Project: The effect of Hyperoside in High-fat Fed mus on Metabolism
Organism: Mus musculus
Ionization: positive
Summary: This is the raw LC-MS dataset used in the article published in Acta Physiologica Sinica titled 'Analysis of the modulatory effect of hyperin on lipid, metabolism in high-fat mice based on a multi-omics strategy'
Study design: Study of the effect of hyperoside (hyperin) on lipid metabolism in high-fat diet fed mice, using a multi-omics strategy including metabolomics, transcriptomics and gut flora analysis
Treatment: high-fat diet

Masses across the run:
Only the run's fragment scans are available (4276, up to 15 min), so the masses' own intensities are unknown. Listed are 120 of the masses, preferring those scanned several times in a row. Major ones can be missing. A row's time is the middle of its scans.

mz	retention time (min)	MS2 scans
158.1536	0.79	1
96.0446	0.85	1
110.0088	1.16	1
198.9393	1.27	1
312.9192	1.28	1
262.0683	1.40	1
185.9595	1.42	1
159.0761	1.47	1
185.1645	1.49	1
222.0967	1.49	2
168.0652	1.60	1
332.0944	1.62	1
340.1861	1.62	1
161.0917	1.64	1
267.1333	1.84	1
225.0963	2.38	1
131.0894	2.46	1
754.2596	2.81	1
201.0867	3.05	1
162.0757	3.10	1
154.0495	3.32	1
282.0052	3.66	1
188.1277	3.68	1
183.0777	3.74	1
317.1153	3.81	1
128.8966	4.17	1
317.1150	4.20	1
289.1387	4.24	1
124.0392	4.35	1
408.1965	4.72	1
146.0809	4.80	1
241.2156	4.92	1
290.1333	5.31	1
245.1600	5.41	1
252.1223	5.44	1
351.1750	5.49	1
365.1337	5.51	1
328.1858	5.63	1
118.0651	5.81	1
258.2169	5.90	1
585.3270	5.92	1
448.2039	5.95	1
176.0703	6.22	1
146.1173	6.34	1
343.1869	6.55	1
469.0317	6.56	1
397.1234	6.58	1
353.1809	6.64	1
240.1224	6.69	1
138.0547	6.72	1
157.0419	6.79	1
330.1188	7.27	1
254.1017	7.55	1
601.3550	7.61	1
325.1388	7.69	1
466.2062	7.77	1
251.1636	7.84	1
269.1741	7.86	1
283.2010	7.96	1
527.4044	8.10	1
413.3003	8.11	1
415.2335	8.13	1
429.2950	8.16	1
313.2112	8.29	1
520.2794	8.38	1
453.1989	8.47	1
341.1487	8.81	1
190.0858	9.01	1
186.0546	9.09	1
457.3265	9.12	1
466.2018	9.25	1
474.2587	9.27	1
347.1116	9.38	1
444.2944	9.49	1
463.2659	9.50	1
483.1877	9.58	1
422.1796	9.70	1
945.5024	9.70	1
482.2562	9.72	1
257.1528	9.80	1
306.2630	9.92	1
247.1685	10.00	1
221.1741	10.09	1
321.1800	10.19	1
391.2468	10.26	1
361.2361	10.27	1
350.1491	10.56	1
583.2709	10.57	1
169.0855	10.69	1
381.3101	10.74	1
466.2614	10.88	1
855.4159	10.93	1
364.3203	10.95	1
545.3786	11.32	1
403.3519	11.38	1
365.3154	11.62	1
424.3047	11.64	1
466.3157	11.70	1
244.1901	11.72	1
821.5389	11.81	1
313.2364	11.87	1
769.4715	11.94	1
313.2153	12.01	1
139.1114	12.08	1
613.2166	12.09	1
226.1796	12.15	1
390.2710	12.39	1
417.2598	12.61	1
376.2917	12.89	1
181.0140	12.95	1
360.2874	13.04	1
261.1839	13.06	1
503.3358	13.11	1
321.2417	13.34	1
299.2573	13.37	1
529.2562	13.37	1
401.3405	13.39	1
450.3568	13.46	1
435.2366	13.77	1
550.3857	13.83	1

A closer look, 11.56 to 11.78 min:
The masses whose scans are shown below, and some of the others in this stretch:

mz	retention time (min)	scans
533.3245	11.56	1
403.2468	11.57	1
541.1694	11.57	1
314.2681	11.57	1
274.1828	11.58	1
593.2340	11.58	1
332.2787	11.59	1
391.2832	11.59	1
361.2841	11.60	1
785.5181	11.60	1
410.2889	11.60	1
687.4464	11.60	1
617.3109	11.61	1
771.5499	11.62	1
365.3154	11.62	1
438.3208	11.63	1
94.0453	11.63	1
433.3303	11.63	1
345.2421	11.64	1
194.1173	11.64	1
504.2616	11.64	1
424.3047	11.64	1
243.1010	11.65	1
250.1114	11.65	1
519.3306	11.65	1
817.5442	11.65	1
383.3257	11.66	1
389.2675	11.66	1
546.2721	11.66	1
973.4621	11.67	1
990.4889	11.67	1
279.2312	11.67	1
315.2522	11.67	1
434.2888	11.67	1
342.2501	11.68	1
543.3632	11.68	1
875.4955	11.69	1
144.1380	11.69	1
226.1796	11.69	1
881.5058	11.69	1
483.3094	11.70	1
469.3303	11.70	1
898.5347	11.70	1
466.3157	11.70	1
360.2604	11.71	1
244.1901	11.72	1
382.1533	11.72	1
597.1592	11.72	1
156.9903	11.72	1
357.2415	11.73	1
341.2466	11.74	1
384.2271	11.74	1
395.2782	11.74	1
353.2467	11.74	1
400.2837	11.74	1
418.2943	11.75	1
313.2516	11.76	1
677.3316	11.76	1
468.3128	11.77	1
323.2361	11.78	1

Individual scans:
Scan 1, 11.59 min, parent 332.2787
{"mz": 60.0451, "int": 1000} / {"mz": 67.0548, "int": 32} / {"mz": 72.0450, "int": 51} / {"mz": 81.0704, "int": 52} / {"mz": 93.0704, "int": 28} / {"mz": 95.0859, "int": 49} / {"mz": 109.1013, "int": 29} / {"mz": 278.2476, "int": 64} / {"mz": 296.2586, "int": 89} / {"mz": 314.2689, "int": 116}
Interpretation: Likely formula C18H37NO4 ([M+H]+, ion C18H38NO4+). (p = 0.95).
Peak assignments: 314.2689 C18H36NO3+; 296.2586 C18H34NO2+; 278.2476 C18H32NO+; 95.0859 C7H11+; 81.0704 C6H9+; 72.0450 C3H6NO+; 60.0451 C2H6NO+
Structure candidates for C18H37NO4 [M+H]+, most likely first: OCC(O)CCCCCCCCCCC1CCC(O)C(CO)N1: 0.14; other: 0.86

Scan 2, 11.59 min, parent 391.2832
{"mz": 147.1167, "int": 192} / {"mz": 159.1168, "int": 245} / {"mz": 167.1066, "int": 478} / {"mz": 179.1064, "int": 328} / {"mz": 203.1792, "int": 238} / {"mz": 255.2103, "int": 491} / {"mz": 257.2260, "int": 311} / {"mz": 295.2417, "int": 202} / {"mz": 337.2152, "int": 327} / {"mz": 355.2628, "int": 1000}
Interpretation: Composition C24H39O4+; not identified further. (p = 0.99). Likely class: Steroids and steroid derivatives.
Peak assignments: 355.2628 C24H35O2+; 295.2417 C22H31+; 257.2260 C19H29+; 255.2103 C19H27+; 203.1792 C15H23+; 179.1064 C11H15O2+; 167.1066 C10H15O2+; 159.1168 C12H15+; 147.1167 C11H15+

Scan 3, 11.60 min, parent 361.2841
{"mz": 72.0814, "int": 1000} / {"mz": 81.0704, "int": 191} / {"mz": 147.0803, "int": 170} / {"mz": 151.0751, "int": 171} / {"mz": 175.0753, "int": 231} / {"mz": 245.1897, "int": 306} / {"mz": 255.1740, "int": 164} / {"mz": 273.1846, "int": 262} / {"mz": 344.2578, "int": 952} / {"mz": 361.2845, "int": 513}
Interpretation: Composition C22H37N2O2+; not identified further. (p = 0.99).
Peak assignments: 361.2845 precursor; 344.2578 C22H34NO2+; 273.1846 C18H25O2+; 245.1897 C17H25O+; 175.0753 C11H11O2+; 151.0751 C9H11O2+; 147.0803 C10H11O+; 81.0704 C6H9+; 72.0814 C4H10N+

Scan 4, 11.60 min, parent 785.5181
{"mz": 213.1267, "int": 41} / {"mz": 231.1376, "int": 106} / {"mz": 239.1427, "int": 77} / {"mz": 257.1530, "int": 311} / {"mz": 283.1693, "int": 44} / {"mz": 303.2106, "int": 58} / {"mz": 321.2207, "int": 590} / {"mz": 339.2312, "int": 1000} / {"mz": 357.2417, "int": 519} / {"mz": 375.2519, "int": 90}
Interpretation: Ion formula probably C46H73O10+. (p = 0.77).
Peak assignments: 375.2519 C23H35O4+; 357.2417 C23H33O3+; 339.2312 C23H31O2+; 321.2207 C23H29O+; 303.2106 C23H27+; 283.1693 C19H23O2+; 257.1530 C17H21O2+; 239.1427 C17H19O+; 231.1376 C15H19O2+; 213.1267 C15H17O+

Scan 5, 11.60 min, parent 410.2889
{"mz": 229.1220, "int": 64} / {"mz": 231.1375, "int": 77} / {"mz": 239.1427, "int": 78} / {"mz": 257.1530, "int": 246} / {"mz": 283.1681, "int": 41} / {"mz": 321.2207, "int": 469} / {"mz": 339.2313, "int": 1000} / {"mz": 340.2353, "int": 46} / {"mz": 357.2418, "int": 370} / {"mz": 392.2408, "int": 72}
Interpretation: Tentatively CC(CC(=O)O)C1CCC2C3C(=O)CC4CC(O)CCC4(C)C3CC(O)C12C or a related isomer (C23H36O5, [M+NH4]+). (p = 0.52).
Peak assignments: 357.2418 C23H33O3+; 339.2313 C23H31O2+; 321.2207 C23H29O+
Structure candidates for C23H36O5 [M+NH4]+, most likely first: CC(CC(=O)O)C1CCC2C3C(=O)CC4CC(O)CCC4(C)C3CC(O)C12C: 0.29; CC12CCC(O)CC1CC(=O)C1C2CC(O)C2(C)C(CCCC(=O)O)CCC12: 0.05; CC(CCC(=O)O)C1CCC2C3C(O)CC4CC(O)CCC4(C)C3CC3OC312: 0.04; other: 0.62

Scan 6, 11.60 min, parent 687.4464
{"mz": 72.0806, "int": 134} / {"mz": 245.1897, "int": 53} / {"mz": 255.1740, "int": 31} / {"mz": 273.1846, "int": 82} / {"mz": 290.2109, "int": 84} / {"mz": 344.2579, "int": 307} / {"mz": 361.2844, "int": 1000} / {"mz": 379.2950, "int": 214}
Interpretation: Ranked ion formulas (unconfirmed): C41H59N4O5+ 0.10. Low-mass fragments fit 72.0806 C4H10N+.

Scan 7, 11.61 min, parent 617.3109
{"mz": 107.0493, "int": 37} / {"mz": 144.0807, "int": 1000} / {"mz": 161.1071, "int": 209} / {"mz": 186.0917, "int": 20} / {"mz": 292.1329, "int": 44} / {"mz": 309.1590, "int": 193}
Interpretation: Ranked ion formulas (unconfirmed): C38H41N4O4+ 0.15. Low-mass fragments fit 161.1071 C10H13N2+, 144.0807 C10H10N+.

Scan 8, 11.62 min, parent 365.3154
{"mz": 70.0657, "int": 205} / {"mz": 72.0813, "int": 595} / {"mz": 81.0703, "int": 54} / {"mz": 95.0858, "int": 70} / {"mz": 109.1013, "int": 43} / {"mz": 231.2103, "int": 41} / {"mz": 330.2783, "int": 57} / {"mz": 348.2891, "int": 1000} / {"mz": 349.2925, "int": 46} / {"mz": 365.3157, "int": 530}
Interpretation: Composition C22H41N2O2+; not identified further. (p = 0.99).
Peak assignments: 365.3157 precursor; 348.2891 C22H38NO2+; 330.2783 C22H36NO+; 231.2103 C17H27+; 109.1013 C8H13+; 95.0858 C7H11+; 81.0703 C6H9+; 72.0813 C4H10N+; 70.0657 C4H8N+

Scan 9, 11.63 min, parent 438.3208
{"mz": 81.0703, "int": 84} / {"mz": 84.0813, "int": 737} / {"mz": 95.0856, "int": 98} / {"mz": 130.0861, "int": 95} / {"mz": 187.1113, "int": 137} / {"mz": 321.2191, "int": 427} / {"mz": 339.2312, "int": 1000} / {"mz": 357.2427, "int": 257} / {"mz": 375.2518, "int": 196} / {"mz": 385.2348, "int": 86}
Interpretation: Composition C25H44NO5+; not identified further. (p = 0.93).
Peak assignments: 375.2518 C23H35O4+; 357.2427 C23H33O3+; 339.2312 C23H31O2+; 187.1113 C13H15O+; 95.0856 C7H11+; 81.0703 C6H9+

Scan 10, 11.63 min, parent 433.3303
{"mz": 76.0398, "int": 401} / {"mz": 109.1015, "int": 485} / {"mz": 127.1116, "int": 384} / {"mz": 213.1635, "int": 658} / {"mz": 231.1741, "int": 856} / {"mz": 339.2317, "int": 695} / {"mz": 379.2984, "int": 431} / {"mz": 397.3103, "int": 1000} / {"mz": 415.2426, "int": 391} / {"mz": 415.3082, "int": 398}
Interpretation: Composition C27H45O4+; not identified further. (p = 0.96). Likely class: Steroids and steroid derivatives.
Peak assignments: 397.3103 C27H41O2+; 379.2984 C27H39O+; 231.1741 C16H23O+; 213.1635 C16H21+; 127.1116 C8H15O+; 109.1015 C8H13+
Structure candidates for C27H44O4 [M+H]+, most likely first: Calcitetrol, C=C1C(=CC=C2CCCC3(C)C2CCC3C(C)CCC(O)C(C)(C)O)CC(O)CC1O: 0.25; 1alpha,23S,25-trihydroxycholecalciferol, C=C1C(=CC=C2CCCC3(C)C2CCC3C(C)CC(O)CC(C)(C)O)CC(O)CC1O: 0.19; C=C1C(=CC=C2CCCC3(C)C2CCC3C(C)(O)CCC(O)C(C)C)CC(O)CC1O: 0.09; 1-alpha-25,26-dihydroxy-vitamin D3, C=C1C(=CC=C2CCCC3(C)C2CCC3C(C)CCCC(C)(O)CO)CC(O)CC1O: 0.08; C=C1CCC(O)CC1=CC=C1CCCC2(C)C1CCC2C(C)CCC(O)C(C)(O)CO: 0.05; other: 0.34

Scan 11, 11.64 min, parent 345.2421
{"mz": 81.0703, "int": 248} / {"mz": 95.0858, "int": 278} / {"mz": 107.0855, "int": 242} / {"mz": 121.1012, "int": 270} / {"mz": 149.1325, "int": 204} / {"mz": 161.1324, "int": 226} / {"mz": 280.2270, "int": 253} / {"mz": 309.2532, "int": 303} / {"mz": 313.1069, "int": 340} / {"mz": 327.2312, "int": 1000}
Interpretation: Precursor loses H2O to 327.2312. Low-mass fragments fit 161.1324 C12H17+, 149.1325 C11H17+, 121.1012 C9H13+, 107.0855 C8H11+, 95.0858 C7H11+, 81.0703 C6H9+.

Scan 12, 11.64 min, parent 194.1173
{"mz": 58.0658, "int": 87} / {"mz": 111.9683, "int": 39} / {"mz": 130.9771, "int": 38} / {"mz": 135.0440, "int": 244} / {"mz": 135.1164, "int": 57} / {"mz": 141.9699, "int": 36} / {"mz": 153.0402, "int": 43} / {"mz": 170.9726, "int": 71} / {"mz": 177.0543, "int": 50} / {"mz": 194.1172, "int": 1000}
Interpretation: Likely formula C11H15NO2 ([M+H]+, ion C11H16NO2+).

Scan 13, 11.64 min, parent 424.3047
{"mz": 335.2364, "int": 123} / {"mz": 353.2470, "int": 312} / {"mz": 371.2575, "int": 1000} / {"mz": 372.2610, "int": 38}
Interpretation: Composition C24H42NO5+; not identified further. (p = 1.00).
Peak assignments: 371.2575 C24H35O3+; 353.2470 C24H33O2+; 335.2364 C24H31O+

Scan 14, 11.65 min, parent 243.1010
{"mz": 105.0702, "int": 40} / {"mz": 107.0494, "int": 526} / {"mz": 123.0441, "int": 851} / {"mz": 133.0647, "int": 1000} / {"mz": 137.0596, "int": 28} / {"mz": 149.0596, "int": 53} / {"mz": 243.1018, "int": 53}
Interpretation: Putatively Equol (C15H14O3, [M+H]+): Oc1ccc(C2COc3cc(O)ccc3C2)cc1.
Peak assignments: 243.1018 precursor; 149.0596 C9H9O2+; 137.0596 C8H9O2+; 133.0647 C9H9O+; 123.0441 C7H7O2+; 107.0494 C7H7O+ hydroxybenzyl; 105.0702 C8H9+

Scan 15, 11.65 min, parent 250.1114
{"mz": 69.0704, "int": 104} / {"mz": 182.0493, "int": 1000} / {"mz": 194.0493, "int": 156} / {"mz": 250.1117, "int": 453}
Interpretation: Likely N-(3-methylbut-2-enyl)-2-methylsulfanyl-7H-purin-6-amine, CSc1nc(NCC=C(C)C)c2[nH]cnc2n1 (C11H15N5S, [M+H]+). (p = 0.74).
Peak assignments: 250.1117 precursor; 194.0493 C7H8N5S+; 182.0493 C6H8N5S+; 69.0704 C5H9+
Structure candidates for C11H15N5S [M+H]+, most likely first: N-(3-methylbut-2-enyl)-2-methylsulfanyl-7H-purin-6-amine, CSc1nc(NCC=C(C)C)c2[nH]cnc2n1: 0.74; other: 0.26

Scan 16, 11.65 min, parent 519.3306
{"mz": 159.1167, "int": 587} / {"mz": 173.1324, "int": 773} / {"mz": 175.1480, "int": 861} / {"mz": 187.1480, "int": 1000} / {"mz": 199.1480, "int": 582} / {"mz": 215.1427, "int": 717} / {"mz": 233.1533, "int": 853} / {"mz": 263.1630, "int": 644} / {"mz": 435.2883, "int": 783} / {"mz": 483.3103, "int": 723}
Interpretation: Ion formula probably C30H47O7+. (p = 0.88).
Peak assignments: 483.3103 C30H43O5+; 435.2883 C29H39O3+; 233.1533 C15H21O2+; 215.1427 C15H19O+; 199.1480 C15H19+; 187.1480 C14H19+; 175.1480 C13H19+; 173.1324 C13H17+; 159.1167 C12H15+

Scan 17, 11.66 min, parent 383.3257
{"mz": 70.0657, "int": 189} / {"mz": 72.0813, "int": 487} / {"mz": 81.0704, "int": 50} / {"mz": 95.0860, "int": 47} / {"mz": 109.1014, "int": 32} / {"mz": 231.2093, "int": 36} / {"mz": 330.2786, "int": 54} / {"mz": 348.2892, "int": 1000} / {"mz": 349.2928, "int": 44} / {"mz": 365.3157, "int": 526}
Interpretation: Likely formula C22H42N2O3 ([M+H]+, ion C22H43N2O3+). (p = 0.95).
Peak assignments: 365.3157 C22H41N2O2+; 348.2892 C22H38NO2+; 330.2786 C22H36NO+; 95.0860 C7H11+; 81.0704 C6H9+; 72.0813 C4H10N+; 70.0657 C4H8N+

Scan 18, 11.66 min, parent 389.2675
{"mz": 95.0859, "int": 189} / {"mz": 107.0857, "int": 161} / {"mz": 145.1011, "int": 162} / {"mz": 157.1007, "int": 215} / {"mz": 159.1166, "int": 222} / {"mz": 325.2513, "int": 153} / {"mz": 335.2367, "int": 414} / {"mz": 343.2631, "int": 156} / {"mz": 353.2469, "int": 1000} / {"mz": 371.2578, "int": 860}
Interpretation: Likely formula C24H40O6 ([M+H-2H2O]+, ion C24H37O4+). (p = 0.81).
Peak assignments: 371.2578 C24H35O3+; 353.2469 C24H33O2+; 343.2631 C23H35O2+; 335.2367 C24H31O+; 159.1166 C12H15+; 157.1007 C12H13+; 145.1011 C11H13+; 107.0857 C8H11+; 95.0859 C7H11+
Structure candidates, most likely first: 3beta,7alpha,12alpha-Trihydroxychol-5-en-24-oic Acid, CC(CCC(=O)O)C1CCC2C3C(O)C=C4CC(O)CCC4(C)C3CC(O)C12C as [M+H-H2O]+: 0.11; CC(CCC(=O)O)C1CCC2C3C(O)C(O)C4CC(O)CCC4(C)C3CC(O)C12C as [M+H-2H2O]+: 0.05; CC(CCC(=O)O)C1CCC2C3C(=O)C(O)C4CC(O)CCC4(C)C3CCC12C as [M+H-H2O]+: 0.04; other: 0.80

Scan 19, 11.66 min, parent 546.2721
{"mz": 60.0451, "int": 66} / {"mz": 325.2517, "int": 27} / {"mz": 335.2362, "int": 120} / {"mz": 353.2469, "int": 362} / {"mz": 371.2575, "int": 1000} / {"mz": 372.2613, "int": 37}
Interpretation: Tentatively CC(=O)OC1CC2C(C(OS(=O)(=O)O)CC3CC(=O)CCC32C)C2CCC(C(C)CCC(=O)O)C12C or a related isomer (C26H40O9S, [M+NH4]+). (p = 0.50).
Peak assignments: 371.2575 C24H35O3+; 353.2469 C24H33O2+; 335.2362 C24H31O+
Structure candidates for C26H40O9S [M+NH4]+, most likely first: CC(=O)OC1CC2C(C(OS(=O)(=O)O)CC3CC(=O)CCC32C)C2CCC(C(C)CCC(=O)O)C12C: 0.21; CC(=O)OC1CC2CC(=O)CCC2(C)C2CC(OS(=O)(=O)O)C3(C)C(C(C)CCC(=O)O)CCC3C12: 0.18; other: 0.61

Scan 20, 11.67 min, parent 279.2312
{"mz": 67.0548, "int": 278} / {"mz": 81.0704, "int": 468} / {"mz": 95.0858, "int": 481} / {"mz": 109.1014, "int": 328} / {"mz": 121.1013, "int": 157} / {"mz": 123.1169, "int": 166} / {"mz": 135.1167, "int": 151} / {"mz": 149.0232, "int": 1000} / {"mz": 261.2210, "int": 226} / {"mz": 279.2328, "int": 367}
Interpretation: Composition C18H31O2+; not identified further. (p = 1.00).
Peak assignments: 279.2328 precursor; 261.2210 C18H29O+; 135.1167 C10H15+; 123.1169 C9H15+; 121.1013 C9H13+; 109.1014 C8H13+; 95.0858 C7H11+; 81.0704 C6H9+; 67.0548 C5H7+

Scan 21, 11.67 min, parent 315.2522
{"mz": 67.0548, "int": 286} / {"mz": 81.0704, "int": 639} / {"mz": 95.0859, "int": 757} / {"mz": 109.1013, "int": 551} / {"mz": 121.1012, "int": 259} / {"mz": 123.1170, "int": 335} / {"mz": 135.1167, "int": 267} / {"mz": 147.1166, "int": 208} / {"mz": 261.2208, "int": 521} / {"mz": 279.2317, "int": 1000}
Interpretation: Likely formula C18H34O4 ([M+H]+, ion C18H35O4+). (p = 0.81).
Peak assignments: 279.2317 C18H31O2+; 261.2208 C18H29O+; 147.1166 C11H15+; 135.1167 C10H15+; 123.1170 C9H15+; 121.1012 C9H13+; 109.1013 C8H13+; 95.0859 C7H11+; 81.0704 C6H9+; 67.0548 C5H7+
Structure candidates for C18H34O4 [M+H]+, most likely first: 18-hydroxy-(9,10)-epoxy-octadecanoate, O=C(O)CCCCCCCC1OC1CCCCCCCCO: 0.10; other: 0.90

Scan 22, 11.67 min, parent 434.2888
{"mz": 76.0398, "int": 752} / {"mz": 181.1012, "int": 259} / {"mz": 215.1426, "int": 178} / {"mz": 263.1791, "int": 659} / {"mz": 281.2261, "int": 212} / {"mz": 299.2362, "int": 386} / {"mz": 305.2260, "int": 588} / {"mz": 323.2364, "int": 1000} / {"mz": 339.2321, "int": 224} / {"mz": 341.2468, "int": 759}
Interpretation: Ion formula probably C25H40NO5+. (p = 0.90). Likely class: Steroids and steroid derivatives.
Peak assignments: 341.2468 C23H33O2+; 339.2321 C23H31O2+; 323.2364 C23H31O+; 305.2260 C23H29+; 299.2362 C21H31O+; 281.2261 C21H29+; 215.1426 C15H19O+; 181.1012 C14H13+; 76.0398 C2H6NO2+

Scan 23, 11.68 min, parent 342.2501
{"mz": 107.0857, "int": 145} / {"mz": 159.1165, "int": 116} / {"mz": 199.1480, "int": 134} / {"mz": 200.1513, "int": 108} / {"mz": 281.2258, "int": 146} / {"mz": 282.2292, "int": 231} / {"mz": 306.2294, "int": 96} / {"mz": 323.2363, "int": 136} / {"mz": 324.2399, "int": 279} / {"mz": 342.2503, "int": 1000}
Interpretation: Likely formula C23H36O4 ([M+H-2H2O]+, ion C23H33O2+). What was isolated is the M+1 isotope of that ion. (p = 0.79)

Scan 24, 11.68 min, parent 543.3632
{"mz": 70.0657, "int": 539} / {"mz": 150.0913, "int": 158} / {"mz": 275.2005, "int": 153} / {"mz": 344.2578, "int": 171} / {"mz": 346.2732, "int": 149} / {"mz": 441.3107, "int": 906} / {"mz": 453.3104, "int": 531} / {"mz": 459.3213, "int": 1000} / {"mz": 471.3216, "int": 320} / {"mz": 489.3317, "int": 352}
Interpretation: Ion formula probably C28H51N2O8+. (p = 0.74).
Peak assignments: 489.3317 C28H45N2O5+; 471.3216 C28H43N2O4+; 459.3213 C27H43N2O4+; 453.3104 C28H41N2O3+; 441.3107 C27H41N2O3+; 346.2732 C22H36NO2+; 275.2005 C18H27O2+; 150.0913 C9H12NO+; 70.0657 C4H8N+

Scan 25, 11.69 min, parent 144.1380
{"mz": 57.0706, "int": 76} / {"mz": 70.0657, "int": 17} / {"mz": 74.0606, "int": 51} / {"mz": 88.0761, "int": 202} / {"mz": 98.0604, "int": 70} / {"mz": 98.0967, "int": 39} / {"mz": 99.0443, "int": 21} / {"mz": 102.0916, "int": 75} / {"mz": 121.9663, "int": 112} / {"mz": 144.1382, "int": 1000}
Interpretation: Likely formula C8H17NO ([M+H]+, ion C8H18NO+). (p = 0.95).
Peak assignments: 144.1382 precursor; 102.0916 C5H12NO+; 98.0967 C6H12N+; 88.0761 C4H10NO+; 74.0606 C3H8NO+; 70.0657 C4H8N+; 57.0706 C4H9+
Structure candidates for C8H17NO [M+H]+, most likely first: Octanamide, CCCCCCCC(N)=O: 0.49; other: 0.51

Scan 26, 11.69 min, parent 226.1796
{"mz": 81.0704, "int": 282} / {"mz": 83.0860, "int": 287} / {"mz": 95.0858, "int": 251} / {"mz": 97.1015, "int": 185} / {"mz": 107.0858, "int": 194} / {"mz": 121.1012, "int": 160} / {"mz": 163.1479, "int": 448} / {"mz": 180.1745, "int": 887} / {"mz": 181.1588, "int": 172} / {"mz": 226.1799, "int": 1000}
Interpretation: Composition C13H24NO2+; not identified further. (p = 1.00).
Peak assignments: 226.1799 precursor; 181.1588 C12H21O+; 180.1745 C12H22N+; 163.1479 C12H19+; 121.1012 C9H13+; 107.0858 C8H11+; 97.1015 C7H13+; 95.0858 C7H11+; 83.0860 C6H11+; 81.0704 C6H9+

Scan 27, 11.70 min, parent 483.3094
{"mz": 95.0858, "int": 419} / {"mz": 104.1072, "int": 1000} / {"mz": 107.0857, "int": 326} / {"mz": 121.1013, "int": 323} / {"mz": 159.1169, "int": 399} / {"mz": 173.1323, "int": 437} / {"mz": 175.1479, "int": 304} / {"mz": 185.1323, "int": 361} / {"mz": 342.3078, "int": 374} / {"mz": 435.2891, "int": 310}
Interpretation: Ion formula probably C30H43O5+. The call may need more than this one scan. (p = 0.77).
Peak assignments: 435.2891 C29H39O3+; 185.1323 C14H17+; 175.1479 C13H19+; 173.1323 C13H17+; 159.1169 C12H15+; 121.1013 C9H13+; 107.0857 C8H11+; 95.0858 C7H11+

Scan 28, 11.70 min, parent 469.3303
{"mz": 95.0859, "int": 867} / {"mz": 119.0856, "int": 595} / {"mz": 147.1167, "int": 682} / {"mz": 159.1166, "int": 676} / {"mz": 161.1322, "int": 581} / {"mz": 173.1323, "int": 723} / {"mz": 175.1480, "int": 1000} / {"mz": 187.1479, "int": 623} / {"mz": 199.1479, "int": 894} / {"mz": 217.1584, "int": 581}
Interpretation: Composition C30H45O4+; not identified further. (p = 1.00).
Peak assignments: 217.1584 C15H21O+; 199.1479 C15H19+; 187.1479 C14H19+; 175.1480 C13H19+; 173.1323 C13H17+; 161.1322 C12H17+; 159.1166 C12H15+; 147.1167 C11H15+; 119.0856 C9H11+; 95.0859 C7H11+

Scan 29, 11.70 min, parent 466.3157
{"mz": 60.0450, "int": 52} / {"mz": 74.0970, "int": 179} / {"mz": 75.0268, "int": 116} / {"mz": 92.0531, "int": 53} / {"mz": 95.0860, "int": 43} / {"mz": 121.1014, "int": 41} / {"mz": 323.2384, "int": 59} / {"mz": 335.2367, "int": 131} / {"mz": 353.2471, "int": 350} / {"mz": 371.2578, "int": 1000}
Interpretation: Likely formula C26H40O6 ([M+NH4]+, ion C26H44NO6+). (p = 0.94).
Peak assignments: 371.2578 C24H35O3+; 353.2471 C24H33O2+; 335.2367 C24H31O+; 121.1014 C9H13+; 95.0860 C7H11+

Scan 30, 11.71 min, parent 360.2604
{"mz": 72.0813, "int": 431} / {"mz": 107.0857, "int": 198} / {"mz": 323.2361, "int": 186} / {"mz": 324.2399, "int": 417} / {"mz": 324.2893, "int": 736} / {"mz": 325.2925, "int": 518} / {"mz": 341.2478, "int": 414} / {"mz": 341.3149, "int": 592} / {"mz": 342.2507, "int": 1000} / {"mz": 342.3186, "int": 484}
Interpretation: Precursor loses H2O to 342.2507, 2 H2O to 324.2399. Low-mass fragments fit 107.0857 C8H11+.

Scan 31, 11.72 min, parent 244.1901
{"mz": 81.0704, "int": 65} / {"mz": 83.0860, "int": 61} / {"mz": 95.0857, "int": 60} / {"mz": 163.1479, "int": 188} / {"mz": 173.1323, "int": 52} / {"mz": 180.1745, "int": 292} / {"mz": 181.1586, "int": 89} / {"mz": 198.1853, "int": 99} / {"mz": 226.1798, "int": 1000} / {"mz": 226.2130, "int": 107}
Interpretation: Likely formula C13H25NO3 ([M+H]+, ion C13H26NO3+). (p = 0.97).
Peak assignments: 226.1798 C13H24NO2+; 198.1853 C12H24NO+; 181.1586 C12H21O+; 180.1745 C12H22N+; 173.1323 C13H17+; 163.1479 C12H19+; 95.0857 C7H11+; 83.0860 C6H11+; 81.0704 C6H9+
Structure candidates for C13H25NO3 [M+H]+, most likely first: 13-amino-13-oxotridecanoic acid, NC(=O)CCCCCCCCCCCC(=O)O (in silico): 0.21; other: 0.79

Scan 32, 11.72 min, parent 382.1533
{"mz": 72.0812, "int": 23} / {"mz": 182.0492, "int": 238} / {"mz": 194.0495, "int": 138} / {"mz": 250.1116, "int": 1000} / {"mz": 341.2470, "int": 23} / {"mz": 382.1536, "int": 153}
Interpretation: Likely CSc1nc(NCC=C(C)C)c2ncn(C3OC(CO)C(O)C3O)c2n1 (C16H23N5O4S, [M+H]+). (p = 0.74).
Peak assignments: 382.1536 precursor; 250.1116 C11H16N5S+; 194.0495 C7H8N5S+; 182.0492 C6H8N5S+
Structure candidates for C16H23N5O4S [M+H]+, most likely first: CSc1nc(NCC=C(C)C)c2ncn(C3OC(CO)C(O)C3O)c2n1: 0.74; other: 0.26

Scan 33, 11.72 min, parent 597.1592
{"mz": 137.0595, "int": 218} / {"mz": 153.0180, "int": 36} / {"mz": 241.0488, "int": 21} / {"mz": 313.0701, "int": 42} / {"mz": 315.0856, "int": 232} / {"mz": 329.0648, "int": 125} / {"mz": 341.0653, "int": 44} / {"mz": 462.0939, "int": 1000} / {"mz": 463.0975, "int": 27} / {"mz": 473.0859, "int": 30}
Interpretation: Ion formula probably C30H29O13+. (p = 0.64).
Peak assignments: 462.0939 C25H18O9+•; 341.0653 C18H13O7+; 329.0648 C17H13O7+; 315.0856 C17H15O6+; 313.0701 C17H13O6+; 137.0595 C8H9O2+

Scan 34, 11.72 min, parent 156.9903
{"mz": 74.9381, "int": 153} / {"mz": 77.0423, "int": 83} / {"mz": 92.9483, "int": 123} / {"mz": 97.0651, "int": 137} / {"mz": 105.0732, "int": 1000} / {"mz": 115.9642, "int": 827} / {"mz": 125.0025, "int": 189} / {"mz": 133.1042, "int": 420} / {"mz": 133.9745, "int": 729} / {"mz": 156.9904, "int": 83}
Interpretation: No confident match or formula.

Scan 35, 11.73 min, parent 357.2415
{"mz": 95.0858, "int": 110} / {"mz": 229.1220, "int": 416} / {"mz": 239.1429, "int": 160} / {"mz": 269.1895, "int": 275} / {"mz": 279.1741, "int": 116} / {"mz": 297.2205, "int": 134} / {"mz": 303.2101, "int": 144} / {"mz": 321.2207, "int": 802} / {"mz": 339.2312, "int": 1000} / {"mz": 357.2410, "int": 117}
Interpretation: Composition C23H33O3+; not identified further. (p = 1.00). Likely class: Steroids and steroid derivatives.
Peak assignments: 357.2410 precursor; 339.2312 C23H31O2+; 321.2207 C23H29O+; 303.2101 C23H27+; 297.2205 C21H29O+; 279.1741 C20H23O+; 269.1895 C19H25O+; 239.1429 C17H19O+; 229.1220 C15H17O2+; 95.0858 C7H11+

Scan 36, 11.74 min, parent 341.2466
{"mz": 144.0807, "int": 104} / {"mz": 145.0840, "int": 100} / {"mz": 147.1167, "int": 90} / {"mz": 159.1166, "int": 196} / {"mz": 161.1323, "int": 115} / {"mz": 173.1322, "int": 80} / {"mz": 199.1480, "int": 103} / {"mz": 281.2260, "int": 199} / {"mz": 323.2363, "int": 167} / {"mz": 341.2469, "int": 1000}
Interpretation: Composition C23H33O2+; not identified further. (p = 1.00).
Peak assignments: 341.2469 precursor; 323.2363 C23H31O+; 281.2260 C21H29+; 199.1480 C15H19+; 173.1322 C13H17+; 161.1323 C12H17+; 159.1166 C12H15+; 147.1167 C11H15+

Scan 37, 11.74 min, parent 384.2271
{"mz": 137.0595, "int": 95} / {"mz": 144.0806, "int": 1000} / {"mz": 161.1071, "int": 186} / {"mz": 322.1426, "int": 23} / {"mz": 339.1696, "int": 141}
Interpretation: Best formula C22H29N3O3 as [M+H]+; not identified further.
Peak assignments: 339.1696 C20H23N2O3+; 161.1071 C10H13N2+; 144.0806 C10H10N+; 137.0595 C8H9O2+

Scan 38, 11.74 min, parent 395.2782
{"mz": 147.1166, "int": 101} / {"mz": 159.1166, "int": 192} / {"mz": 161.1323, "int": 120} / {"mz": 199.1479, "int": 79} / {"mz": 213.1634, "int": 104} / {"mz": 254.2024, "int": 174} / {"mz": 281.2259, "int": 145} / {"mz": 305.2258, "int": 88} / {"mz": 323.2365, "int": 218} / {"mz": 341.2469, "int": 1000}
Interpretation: Likely Norcholic acid, CC(CC(=O)O)C1CCC2C3C(O)CC4CC(O)CCC4(C)C3CC(O)C12C or a close isomer (C23H38O5, [M+H]+). (p = 0.78).
Peak assignments: 341.2469 C23H33O2+; 323.2365 C23H31O+; 305.2258 C23H29+; 281.2259 C21H29+; 213.1634 C16H21+; 199.1479 C15H19+; 161.1323 C12H17+; 159.1166 C12H15+; 147.1166 C11H15+
Structure candidates for C23H38O5 [M+H]+, most likely first: Norcholic acid, CC(CC(=O)O)C1CCC2C3C(O)CC4CC(O)CCC4(C)C3CC(O)C12C: 0.26; Noravicholic acid, CC(CC(=O)O)C1C(O)CC2C3C(O)CC4CC(O)CCC4(C)C3CCC21C: 0.20; Norhyocholic acid, CC(CC(=O)O)C1CCC2C3C(O)C(O)C4CC(O)CCC4(C)C3CCC12C: 0.07; other: 0.47

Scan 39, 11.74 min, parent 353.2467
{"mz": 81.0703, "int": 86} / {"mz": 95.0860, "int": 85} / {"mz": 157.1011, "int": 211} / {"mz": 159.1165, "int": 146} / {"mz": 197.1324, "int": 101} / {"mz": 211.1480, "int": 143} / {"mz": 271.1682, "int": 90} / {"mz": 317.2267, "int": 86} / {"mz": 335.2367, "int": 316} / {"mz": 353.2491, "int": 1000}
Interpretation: Composition C24H33O2+; not identified further. (p = 0.99). Likely class: Steroids and steroid derivatives.
Peak assignments: 353.2491 precursor; 335.2367 C24H31O+; 317.2267 C24H29+; 211.1480 C16H19+; 197.1324 C15H17+; 159.1165 C12H15+; 157.1011 C12H13+; 95.0860 C7H11+; 81.0703 C6H9+

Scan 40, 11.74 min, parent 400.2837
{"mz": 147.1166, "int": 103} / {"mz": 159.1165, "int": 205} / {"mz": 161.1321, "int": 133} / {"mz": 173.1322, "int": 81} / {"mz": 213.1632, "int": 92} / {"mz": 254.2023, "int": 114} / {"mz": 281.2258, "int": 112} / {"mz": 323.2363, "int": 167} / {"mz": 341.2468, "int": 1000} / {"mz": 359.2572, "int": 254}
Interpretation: Ion formula probably C25H38NO3+. (p = 0.53).
Peak assignments: 359.2572 C23H35O3+; 341.2468 C23H33O2+; 323.2363 C23H31O+; 281.2258 C21H29+; 254.2023 C19H26+•; 213.1632 C16H21+; 173.1322 C13H17+; 161.1321 C12H17+; 159.1165 C12H15+; 147.1166 C11H15+

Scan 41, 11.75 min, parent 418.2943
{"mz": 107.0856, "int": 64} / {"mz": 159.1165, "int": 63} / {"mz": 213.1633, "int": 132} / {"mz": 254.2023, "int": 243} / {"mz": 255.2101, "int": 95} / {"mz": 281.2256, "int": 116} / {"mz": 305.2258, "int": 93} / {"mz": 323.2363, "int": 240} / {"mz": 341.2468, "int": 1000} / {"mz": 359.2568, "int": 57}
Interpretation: Composition C25H40NO4+; not identified further. (p = 0.94).
Peak assignments: 341.2468 C23H33O2+; 323.2363 C23H31O+; 305.2258 C23H29+; 281.2256 C21H29+; 255.2101 C19H27+; 254.2023 C19H26+•; 213.1633 C16H21+; 159.1165 C12H15+; 107.0856 C8H11+

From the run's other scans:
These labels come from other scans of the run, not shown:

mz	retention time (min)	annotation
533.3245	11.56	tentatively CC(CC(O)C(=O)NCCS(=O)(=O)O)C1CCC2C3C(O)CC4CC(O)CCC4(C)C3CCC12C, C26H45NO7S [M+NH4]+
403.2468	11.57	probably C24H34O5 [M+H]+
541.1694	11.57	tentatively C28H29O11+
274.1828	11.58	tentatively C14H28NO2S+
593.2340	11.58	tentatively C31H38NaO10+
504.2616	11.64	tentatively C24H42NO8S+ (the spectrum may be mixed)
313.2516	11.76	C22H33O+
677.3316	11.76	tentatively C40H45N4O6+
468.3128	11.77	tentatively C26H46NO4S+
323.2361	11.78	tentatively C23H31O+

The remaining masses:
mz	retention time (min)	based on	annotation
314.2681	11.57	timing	probably [M+H-H2O]+ of the molecule that gives 332.2787 (C18H37NO4)
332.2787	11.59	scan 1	probably C18H37NO4 [M+H]+
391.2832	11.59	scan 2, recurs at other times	C24H39O4+ (perhaps background, or a peak's tail)
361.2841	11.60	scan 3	C22H37N2O2+
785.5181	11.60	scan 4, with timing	probably [2M+H]+ of the molecule that gives 410.2889 (C23H36O5)
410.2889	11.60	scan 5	tentatively CC(CC(=O)O)C1CCC2C3C(=O)CC4CC(O)CCC4(C)C3CC(O)C12C or an isomer, C23H36O5 [M+NH4]+
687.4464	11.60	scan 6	not assigned
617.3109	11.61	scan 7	not assigned
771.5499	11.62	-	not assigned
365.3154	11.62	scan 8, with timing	probably [M+H-H2O]+ of the molecule that gives 383.3257 (C22H42N2O3)
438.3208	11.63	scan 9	C25H44NO5+
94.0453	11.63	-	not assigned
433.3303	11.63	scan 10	C27H45O4+
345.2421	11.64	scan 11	not assigned
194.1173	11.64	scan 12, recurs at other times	probably C11H15NO2 [M+H]+ (perhaps background, or a peak's tail)
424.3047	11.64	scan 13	C24H42NO5+
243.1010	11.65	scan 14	putatively Equol, C15H14O3 [M+H]+
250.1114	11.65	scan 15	likely N-(3-methylbut-2-enyl)-2-methylsulfanyl-7H-purin-6-amine, C11H15N5S [M+H]+
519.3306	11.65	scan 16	tentatively C30H47O7+
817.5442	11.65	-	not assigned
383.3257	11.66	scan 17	probably C22H42N2O3 [M+H]+
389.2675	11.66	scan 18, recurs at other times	probably C24H40O6 [M+H-2H2O]+ (perhaps background, or a peak's tail)
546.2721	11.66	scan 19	tentatively CC(=O)OC1CC2C(C(OS(=O)(=O)O)CC3CC(=O)CCC32C)C2CCC(C(C)CCC(=O)O)C12C or an isomer, C26H40O9S [M+NH4]+
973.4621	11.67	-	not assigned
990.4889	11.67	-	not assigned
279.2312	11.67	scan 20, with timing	probably [M+H-2H2O]+ of the molecule that gives 315.2522 (C18H34O4)
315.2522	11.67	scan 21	probably C18H34O4 [M+H]+
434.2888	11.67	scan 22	tentatively C25H40NO5+
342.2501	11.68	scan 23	perhaps an isotope peak of C23H33O2+
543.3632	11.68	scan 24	tentatively C28H51N2O8+
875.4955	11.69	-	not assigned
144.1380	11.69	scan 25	probably C8H17NO [M+H]+
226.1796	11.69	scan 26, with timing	probably [M+H-H2O]+ of the molecule that gives 244.1901 (C13H25NO3)
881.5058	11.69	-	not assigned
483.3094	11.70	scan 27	tentatively C30H43O5+
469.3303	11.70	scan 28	C30H45O4+
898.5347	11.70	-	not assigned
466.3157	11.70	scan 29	probably C26H40O6 [M+NH4]+
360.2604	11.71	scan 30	not assigned
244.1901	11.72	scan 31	probably C13H25NO3 [M+H]+
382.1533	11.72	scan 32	likely CSc1nc(NCC=C(C)C)c2ncn(C3OC(CO)C(O)C3O)c2n1, C16H23N5O4S [M+H]+
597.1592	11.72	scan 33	tentatively C30H29O13+
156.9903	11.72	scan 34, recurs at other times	not assigned (perhaps background, or a peak's tail)
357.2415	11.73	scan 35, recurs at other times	C23H33O3+ (perhaps background, or a peak's tail)
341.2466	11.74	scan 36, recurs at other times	C23H33O2+ (perhaps background, or a peak's tail)
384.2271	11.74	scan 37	probably C22H29N3O3 [M+H]+
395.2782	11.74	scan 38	likely Norcholic acid or an isomer, C23H38O5 [M+H]+
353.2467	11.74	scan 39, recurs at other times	C24H33O2+ (perhaps background, or a peak's tail)
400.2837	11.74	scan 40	tentatively C25H38NO3+
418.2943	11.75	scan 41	C25H40NO4+

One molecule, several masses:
- At 11.59 min, 2 masses probably come from one molecule, C18H37NO4: 332.2787 [M+H]+ and 314.2681 [M+H-H2O]+.
- At 11.60 min, 2 masses probably come from one molecule, tentatively CC(CC(=O)O)C1CCC2C3C(=O)CC4CC(O)CCC4(C)C3CC(O)C12C or an isomer (C23H36O5): 410.2889 [M+NH4]+ and 785.5181 [2M+H]+.
- At 11.66 min, 2 masses probably come from one molecule, C22H42N2O3: 383.3257 [M+H]+ and 365.3154 [M+H-H2O]+.
- At 11.67 min, 2 masses probably come from one molecule, C18H34O4: 315.2522 [M+H]+ and 279.2312 [M+H-2H2O]+.
- At 11.72 min, 2 masses probably come from one molecule, C13H25NO3: 244.1901 [M+H]+ and 226.1796 [M+H-H2O]+.